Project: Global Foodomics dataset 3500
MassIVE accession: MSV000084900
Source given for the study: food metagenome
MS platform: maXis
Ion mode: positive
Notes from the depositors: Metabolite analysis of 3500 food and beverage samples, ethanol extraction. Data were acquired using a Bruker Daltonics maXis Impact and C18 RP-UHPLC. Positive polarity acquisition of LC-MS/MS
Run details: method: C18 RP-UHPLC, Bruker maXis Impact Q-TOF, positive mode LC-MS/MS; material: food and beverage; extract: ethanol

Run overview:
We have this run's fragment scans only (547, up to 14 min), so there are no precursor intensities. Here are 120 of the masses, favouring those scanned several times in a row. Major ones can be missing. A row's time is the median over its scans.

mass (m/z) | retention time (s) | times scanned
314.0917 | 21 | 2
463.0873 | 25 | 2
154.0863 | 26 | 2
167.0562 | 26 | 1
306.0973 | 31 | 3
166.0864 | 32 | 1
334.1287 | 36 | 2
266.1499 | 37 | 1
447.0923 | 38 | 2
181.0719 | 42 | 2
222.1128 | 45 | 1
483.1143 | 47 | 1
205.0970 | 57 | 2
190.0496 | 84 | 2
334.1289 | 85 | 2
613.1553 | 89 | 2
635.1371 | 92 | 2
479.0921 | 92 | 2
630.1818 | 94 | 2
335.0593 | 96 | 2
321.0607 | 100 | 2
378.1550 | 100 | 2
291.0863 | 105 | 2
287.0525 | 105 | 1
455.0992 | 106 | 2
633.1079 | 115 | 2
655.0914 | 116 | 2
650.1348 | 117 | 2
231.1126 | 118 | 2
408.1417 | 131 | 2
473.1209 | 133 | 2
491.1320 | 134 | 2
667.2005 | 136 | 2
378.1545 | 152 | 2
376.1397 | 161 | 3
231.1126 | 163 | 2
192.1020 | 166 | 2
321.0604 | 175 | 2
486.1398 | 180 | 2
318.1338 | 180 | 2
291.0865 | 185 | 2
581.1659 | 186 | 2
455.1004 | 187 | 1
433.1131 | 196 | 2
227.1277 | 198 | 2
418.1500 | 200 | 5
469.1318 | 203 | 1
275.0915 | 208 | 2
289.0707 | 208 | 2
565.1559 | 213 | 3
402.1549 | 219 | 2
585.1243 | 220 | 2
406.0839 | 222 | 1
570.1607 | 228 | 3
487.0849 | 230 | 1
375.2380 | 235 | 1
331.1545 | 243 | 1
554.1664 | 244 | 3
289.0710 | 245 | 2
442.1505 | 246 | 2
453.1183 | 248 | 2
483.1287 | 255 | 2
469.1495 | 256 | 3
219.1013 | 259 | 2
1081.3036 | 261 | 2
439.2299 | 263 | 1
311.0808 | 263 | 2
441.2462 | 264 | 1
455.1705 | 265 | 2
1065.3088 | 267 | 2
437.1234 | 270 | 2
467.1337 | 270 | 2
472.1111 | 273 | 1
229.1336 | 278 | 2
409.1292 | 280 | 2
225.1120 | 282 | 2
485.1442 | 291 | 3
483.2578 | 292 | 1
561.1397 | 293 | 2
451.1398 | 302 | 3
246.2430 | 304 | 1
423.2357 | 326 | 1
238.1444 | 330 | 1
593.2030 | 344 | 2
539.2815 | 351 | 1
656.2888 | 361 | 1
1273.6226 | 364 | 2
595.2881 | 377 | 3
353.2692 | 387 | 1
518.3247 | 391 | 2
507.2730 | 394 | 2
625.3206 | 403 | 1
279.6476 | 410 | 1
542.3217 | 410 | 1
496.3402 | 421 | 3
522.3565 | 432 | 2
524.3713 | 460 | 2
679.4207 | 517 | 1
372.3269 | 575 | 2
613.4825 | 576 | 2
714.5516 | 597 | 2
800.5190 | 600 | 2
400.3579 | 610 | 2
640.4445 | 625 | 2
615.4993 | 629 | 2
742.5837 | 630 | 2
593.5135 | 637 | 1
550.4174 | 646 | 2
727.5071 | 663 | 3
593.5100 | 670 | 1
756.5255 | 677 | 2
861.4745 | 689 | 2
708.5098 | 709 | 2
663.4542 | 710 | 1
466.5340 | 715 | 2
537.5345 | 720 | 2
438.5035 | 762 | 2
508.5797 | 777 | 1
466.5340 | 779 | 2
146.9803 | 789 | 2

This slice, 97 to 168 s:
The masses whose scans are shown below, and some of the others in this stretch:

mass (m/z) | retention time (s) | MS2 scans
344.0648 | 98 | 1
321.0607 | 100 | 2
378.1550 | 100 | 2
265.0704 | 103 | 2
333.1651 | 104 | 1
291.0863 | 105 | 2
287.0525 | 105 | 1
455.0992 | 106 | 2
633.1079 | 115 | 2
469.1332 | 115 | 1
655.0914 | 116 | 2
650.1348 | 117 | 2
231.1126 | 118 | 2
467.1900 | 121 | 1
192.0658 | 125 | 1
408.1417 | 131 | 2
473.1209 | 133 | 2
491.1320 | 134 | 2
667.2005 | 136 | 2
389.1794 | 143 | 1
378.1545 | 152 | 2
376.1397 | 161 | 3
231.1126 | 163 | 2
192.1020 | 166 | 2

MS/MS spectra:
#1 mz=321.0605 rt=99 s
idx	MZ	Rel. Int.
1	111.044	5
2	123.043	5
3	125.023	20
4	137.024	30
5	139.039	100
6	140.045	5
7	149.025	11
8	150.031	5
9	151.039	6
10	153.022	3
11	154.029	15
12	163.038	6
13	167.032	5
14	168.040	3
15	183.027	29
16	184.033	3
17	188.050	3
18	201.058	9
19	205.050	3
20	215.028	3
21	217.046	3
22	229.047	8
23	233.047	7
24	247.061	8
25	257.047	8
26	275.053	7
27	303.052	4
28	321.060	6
C15H13O8+; most likely C15H12O8 as [M+H]+. No structure assigned. A better scan would help confirm this.
Annotated peaks:
  321.060: precursor
  247.061: C13H11O5+ (C2H2O3 lost)
  163.038: C9H7O3+
  151.039: C8H7O3+
  139.039: C7H7O3+
  137.024: C7H5O3+
  125.023: C6H5O3+
  111.044: C6H7O2+

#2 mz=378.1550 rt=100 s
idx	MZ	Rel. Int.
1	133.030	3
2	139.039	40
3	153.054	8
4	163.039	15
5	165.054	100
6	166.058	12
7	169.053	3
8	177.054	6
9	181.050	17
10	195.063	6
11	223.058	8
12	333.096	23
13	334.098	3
Precursor loses C2H7N to 333.096. Small ions: 139.039 C7H7O3+. Formula: undetermined. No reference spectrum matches.

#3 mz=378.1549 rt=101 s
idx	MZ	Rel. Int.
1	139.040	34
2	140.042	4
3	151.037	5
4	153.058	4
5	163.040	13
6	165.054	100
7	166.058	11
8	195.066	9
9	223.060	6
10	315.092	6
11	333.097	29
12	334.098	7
Precursor loses C2H7N to 333.097. Small ions: 139.040 C7H7O3+. Formula: undetermined. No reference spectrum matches.

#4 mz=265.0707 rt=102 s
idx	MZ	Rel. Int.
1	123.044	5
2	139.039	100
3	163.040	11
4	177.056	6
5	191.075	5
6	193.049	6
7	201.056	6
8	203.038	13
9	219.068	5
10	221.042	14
C13H13O6+; most likely C13H12O6 as [M+H]+. No structure assigned.
Annotated peaks:
  201.056: C12H9O3+ (CH2O2 + H2O lost)
  193.049: C10H9O4+ (C3H4O2 lost)
  177.056: C10H9O3+ (C3H4O3 lost)
  139.039: C7H7O3+
  123.044: C7H7O2+

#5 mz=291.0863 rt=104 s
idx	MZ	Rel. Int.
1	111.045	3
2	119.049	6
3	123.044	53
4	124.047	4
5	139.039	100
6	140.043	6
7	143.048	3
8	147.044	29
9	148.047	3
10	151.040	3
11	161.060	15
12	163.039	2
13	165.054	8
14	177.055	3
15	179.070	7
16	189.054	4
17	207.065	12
C15H14O6, seen as [M+H]+. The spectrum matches epicatechin, Oc1cc(O)c2c(c1)OC(c1ccc(O)c(O)c1)C(O)C2 (MSI level 2). The spectrum does not separate it from 3`,4,4`,5,7-Pentahydroxyflavan (Oc1cc(O)c2c(c1)OC(c1ccc(O)c(O)c1)CC2O). Belongs to Phenylpropanoids and polyketides / Flavonoids.
Annotated peaks:
  207.065: C11H11O4+ (C4H4O2 lost)
  189.054: C11H9O3+
  179.070: C10H11O3+
  177.055: C10H9O3+
  165.054: C9H9O3+
  163.039: C9H7O3+
  161.060: C10H9O2+
  151.040: C8H7O3+
  147.044: C9H7O2+
  139.039: C7H7O3+
  123.044: C7H7O2+
  119.049: C8H7O+
  111.045: C6H7O2+

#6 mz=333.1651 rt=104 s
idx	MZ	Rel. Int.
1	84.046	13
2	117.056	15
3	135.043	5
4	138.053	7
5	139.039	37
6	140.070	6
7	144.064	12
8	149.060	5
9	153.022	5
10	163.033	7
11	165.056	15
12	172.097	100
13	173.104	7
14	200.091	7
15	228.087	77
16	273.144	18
Precursor loses C2H4O2 to 273.144. Small ions: 139.039 C7H7O3+. Formula: undetermined. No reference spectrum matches.

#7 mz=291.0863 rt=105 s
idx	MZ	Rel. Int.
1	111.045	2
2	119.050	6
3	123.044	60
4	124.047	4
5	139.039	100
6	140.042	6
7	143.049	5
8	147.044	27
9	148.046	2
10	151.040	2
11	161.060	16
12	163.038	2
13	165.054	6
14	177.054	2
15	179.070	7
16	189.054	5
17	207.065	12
[M+H]+ of epicatechin (C15H14O6); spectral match. Oc1cc(O)c2c(c1)OC(c1ccc(O)c(O)c1)C(O)C2 The spectrum does not separate it from 3`,4,4`,5,7-Pentahydroxyflavan (Oc1cc(O)c2c(c1)OC(c1ccc(O)c(O)c1)CC2O). (Phenylpropanoids and polyketides > Flavonoids).
Annotated peaks:
  207.065: C11H11O4+ (C4H4O2 lost)
  189.054: C11H9O3+
  179.070: C10H11O3+
  177.054: C10H9O3+
  165.054: C9H9O3+
  161.060: C10H9O2+
  151.040: C8H7O3+
  147.044: C9H7O2+
  143.049: C10H7O+
  139.039: C7H7O3+
  123.044: C7H7O2+
  119.050: C8H7O+
  111.045: C6H7O2+

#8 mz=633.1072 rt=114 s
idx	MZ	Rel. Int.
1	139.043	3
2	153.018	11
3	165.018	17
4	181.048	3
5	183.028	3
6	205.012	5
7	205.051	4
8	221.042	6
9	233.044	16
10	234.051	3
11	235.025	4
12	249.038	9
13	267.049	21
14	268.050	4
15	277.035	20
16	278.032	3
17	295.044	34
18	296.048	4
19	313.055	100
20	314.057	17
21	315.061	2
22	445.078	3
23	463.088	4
C28H25O17+; most likely C28H24O17 as [M+H]+. No structure assigned.
Ranked candidates for C28H24O17 [M+H]+:
  O=C(OC1Cc2c(O)cc3c(c2OC1c1cc(O)c(O)c(O)c1)C1(O)C(=O)OC(C(O)CO)C1(O)O3)c1cc(O)c(O)c(O)c1 (37%)
  O=C1OC(C(O)COc2c(O)cc(O)c3c2OC(c2cc(O)c(O)c(O)c2)C(OC(=O)c2cc(O)c(O)c(O)c2)C3)C(O)=C1O (3%)
  none of these (60%)
Annotated peaks:
  313.055: C13H13O9+
  277.035: C13H9O7+
  233.044: C12H9O5+
  165.018: C8H5O4+
  153.018: C7H5O4+

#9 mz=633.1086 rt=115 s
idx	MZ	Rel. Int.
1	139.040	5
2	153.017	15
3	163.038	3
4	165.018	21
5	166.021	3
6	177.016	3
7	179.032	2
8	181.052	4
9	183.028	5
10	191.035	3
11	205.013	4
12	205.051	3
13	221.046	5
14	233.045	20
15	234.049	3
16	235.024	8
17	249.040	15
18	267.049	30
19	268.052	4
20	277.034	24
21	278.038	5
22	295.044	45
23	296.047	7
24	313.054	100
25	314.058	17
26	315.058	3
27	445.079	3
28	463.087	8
C28H25O17+; most likely C28H24O17 as [M+H]+. No structure assigned.

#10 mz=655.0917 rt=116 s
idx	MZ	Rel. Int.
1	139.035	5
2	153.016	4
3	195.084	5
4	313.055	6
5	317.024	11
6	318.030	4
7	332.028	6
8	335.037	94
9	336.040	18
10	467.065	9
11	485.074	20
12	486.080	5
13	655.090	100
Comes out with scan 8, and together they fit one molecule, C28H24O17, as [M+H]+ there and [M+Na]+ here. So this ion is probably C28H24NaO17+.
Ranked candidates for C28H24O17 [M+Na]+:
  O=C(OC1Cc2c(O)cc3c(c2OC1c1cc(O)c(O)c(O)c1)C1(O)C(=O)OC(C(O)CO)C1(O)O3)c1cc(O)c(O)c(O)c1 (21%)
  O=C1OC(C(O)COc2c(O)cc(O)c3c2OC(c2cc(O)c(O)c(O)c2)C(OC(=O)c2cc(O)c(O)c(O)c2)C3)C(O)=C1O (3%)
  none of these (76%)
Annotated peaks:
  655.090: precursor
  485.074: C23H17O12+
  335.037: C13H12NaO9+
  313.055: C13H13O9+
  153.016: C5H6NaO4+

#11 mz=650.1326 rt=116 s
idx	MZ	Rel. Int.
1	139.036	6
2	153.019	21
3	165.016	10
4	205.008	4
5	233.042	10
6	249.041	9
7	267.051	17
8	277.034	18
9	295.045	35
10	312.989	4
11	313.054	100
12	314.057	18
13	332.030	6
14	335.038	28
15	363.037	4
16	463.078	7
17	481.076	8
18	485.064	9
Comes out with scan 8, and the two masses fit one molecule, C28H24O17, as [M+H]+ there and [M+NH4]+ here. That would make the ion C28H28NO17+.

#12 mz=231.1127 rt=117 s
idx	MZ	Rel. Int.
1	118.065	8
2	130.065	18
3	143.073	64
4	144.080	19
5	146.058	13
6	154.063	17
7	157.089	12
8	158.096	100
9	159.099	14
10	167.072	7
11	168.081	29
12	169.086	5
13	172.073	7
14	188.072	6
The ion is C13H15N2O2+. This ion alone may not settle the call.
Annotated peaks:
  168.081: C12H10N+ (CH5NO2 lost)
  158.096: C11H12N+ (C2H3NO2 lost)
  157.089: C11H11N+•
  144.080: C10H10N+ (C3H5NO2 lost)
  143.073: C10H9N+•
  130.065: C9H8N+
  118.065: C8H8N+

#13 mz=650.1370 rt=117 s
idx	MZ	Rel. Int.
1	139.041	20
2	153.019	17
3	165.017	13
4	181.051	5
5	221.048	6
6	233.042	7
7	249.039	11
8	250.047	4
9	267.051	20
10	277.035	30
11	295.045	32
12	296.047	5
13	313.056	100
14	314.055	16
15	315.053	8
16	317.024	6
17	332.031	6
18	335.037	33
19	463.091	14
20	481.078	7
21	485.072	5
Appears at about the same time as scan 8, and the two masses fit one molecule, C28H24O17, as [M+H]+ there and [M+NH4]+ here. So this ion is probably C28H28NO17+.
Annotated peaks:
  485.072: C23H17O12+
  481.078: C24H17O11+
  463.091: C24H17NO9+•
  313.056: C13H13O9+
  295.045: C13H11O8+
  277.035: C13H9O7+
  267.051: C12H11O7+
  249.039: C12H9O6+
  153.019: C7H5O4+

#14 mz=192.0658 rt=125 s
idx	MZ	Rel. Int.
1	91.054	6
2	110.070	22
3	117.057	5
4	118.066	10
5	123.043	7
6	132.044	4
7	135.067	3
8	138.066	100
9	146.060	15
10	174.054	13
[M+H]+ of C10H9NO3; best candidate, uncertain: (2-oxo-2,3-dihydro-1H-indol-3-yl)acetic acid, O=C(O)CC1C(O)=Nc2ccccc21.

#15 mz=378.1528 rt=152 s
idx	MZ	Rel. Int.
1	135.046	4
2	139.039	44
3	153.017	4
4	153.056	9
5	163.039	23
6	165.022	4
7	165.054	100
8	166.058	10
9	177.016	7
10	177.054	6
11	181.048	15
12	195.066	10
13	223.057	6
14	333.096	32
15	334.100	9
Ion formula probably C19H24NO7+.
Annotated peaks:
  333.096: C17H17O7+ (C2H7N lost)
  195.066: C10H11O4+
  165.054: C9H9O3+
  163.039: C9H7O3+
  153.056: C8H9O3+
  139.039: C7H7O3+

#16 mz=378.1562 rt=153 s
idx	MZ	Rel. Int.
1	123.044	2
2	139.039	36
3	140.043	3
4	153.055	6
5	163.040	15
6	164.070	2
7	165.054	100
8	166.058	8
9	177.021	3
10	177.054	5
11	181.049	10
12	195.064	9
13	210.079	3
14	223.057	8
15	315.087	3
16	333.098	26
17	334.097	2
Ion formula probably C19H24NO7+.
Annotated peaks:
  333.098: C17H17O7+ (C2H7N lost)
  181.049: C9H9O4+
  177.054: C10H9O3+
  165.054: C9H9O3+
  163.040: C9H7O3+
  153.055: C8H9O3+
  139.039: C7H7O3+

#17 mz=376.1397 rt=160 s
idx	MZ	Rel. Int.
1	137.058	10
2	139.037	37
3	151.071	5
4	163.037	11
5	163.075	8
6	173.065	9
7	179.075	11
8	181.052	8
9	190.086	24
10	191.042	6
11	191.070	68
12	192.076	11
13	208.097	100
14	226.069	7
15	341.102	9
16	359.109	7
C19H22NO7+; most likely C19H21NO7 as [M+H]+. No structure assigned. Class: Flavonoids.
Annotated peaks:
  341.102: C19H17O6+ (H2O + NH3 lost)
  208.097: C11H14NO3+
  191.070: C11H11O3+
  190.086: C11H12NO2+
  163.075: C10H11O2+

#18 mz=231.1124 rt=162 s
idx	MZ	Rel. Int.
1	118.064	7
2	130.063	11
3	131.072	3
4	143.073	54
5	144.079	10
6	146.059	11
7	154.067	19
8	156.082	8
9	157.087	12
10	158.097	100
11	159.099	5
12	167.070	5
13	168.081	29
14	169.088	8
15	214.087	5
[M+H]+, C13H14N2O2, CC1NC(C(=O)O)Cc2c1[nH]c1ccccc21, Tetrahydroharman-3-carboxylic acid [level 2]. Belongs to Alkaloids and derivatives > Harmala alkaloids.
Annotated peaks:
  214.087: C13H12NO2+ (NH3 lost)
  168.081: C12H10N+ (CH5NO2 lost)
  158.097: C11H12N+ (C2H3NO2 lost)
  156.082: C11H10N+ (C2H5NO2 lost)
  146.059: C9H8NO+ (C4H7NO lost)
  143.073: C10H9N+•

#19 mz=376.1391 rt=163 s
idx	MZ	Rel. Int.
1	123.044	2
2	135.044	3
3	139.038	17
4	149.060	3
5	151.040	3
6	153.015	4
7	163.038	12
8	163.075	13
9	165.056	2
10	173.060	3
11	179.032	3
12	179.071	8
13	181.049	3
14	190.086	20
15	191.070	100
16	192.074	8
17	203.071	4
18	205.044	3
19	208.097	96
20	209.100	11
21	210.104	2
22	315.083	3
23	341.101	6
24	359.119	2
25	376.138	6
C19H22NO7+; most likely C19H21NO7 as [M+H]+. No structure assigned. Class: Flavonoids.
Annotated peaks:
  376.138: precursor
  208.097: C11H14NO3+
  191.070: C11H11O3+
  190.086: C11H12NO2+
  179.071: C10H11O3+
  163.075: C10H11O2+
  139.038: C7H7O3+

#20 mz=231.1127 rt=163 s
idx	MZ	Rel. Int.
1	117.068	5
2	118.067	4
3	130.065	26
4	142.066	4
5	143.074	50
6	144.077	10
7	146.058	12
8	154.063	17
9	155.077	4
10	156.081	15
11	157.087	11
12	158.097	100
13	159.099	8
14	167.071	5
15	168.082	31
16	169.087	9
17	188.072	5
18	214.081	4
Neutral formula C13H14N2O2 ([M+H]+); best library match Tetrahydroharman-3-carboxylic acid, SMILES CC1NC(C(=O)O)Cc2c1[nH]c1ccccc21. (Alkaloids and derivatives > Harmala alkaloids).
Annotated peaks:
  168.082: C12H10N+ (CH5NO2 lost)
  158.097: C11H12N+ (C2H3NO2 lost)
  156.081: C11H10N+ (C2H5NO2 lost)
  143.074: C10H9N+•
  142.066: C10H8N+ (C3H7NO2 lost)
  130.065: C9H8N+ indolylmethyl (quinolinium)

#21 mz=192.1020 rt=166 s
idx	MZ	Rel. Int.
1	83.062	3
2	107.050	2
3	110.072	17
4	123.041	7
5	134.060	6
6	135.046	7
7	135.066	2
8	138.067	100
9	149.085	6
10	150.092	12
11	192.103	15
The ion is C11H14NO2+. A better scan would help confirm this.

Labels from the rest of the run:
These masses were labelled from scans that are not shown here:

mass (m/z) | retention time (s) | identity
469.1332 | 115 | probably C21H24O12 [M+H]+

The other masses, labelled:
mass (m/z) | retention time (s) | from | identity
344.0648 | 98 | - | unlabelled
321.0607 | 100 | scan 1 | probably C15H12O8 [M+H]+
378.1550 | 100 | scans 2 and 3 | unlabelled
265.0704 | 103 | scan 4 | probably C13H12O6 [M+H]+
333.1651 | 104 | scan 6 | unlabelled
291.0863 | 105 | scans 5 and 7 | putatively epicatechin or an isomer, C15H14O6 [M+H]+
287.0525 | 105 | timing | probably [M+Na]+ of the molecule that gives 265.0704 (C13H12O6)
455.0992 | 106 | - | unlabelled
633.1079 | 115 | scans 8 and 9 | probably C28H24O17 [M+H]+
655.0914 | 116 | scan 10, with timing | probably [M+Na]+ of the molecule that gives 633.1079 (C28H24O17)
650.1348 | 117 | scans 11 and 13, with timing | probably [M+NH4]+ of the molecule that gives 633.1079 (C28H24O17)
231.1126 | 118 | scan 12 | probably C13H15N2O2+
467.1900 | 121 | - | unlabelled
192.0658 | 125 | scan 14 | tentatively (2-oxo-2,3-dihydro-1H-indol-3-yl)acetic acid, C10H9NO3 [M+H]+
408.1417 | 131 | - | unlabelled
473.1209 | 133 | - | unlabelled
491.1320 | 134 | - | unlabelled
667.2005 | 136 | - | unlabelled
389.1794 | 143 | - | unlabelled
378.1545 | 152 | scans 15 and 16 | tentatively C19H24NO7+
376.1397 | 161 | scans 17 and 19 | probably C19H21NO7 [M+H]+
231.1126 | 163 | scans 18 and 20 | putatively Tetrahydroharman-3-carboxylic acid, C13H14N2O2 [M+H]+
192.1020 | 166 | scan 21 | probably C11H14NO2+

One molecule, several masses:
- At 103 s, 2 masses probably come from one molecule, C13H12O6: 265.0704 [M+H]+ and 287.0525 [M+Na]+.
- At 115 s, 3 masses probably come from one molecule, C28H24O17: 633.1079 [M+H]+, 655.0914 [M+Na]+ and 650.1348 [M+NH4]+.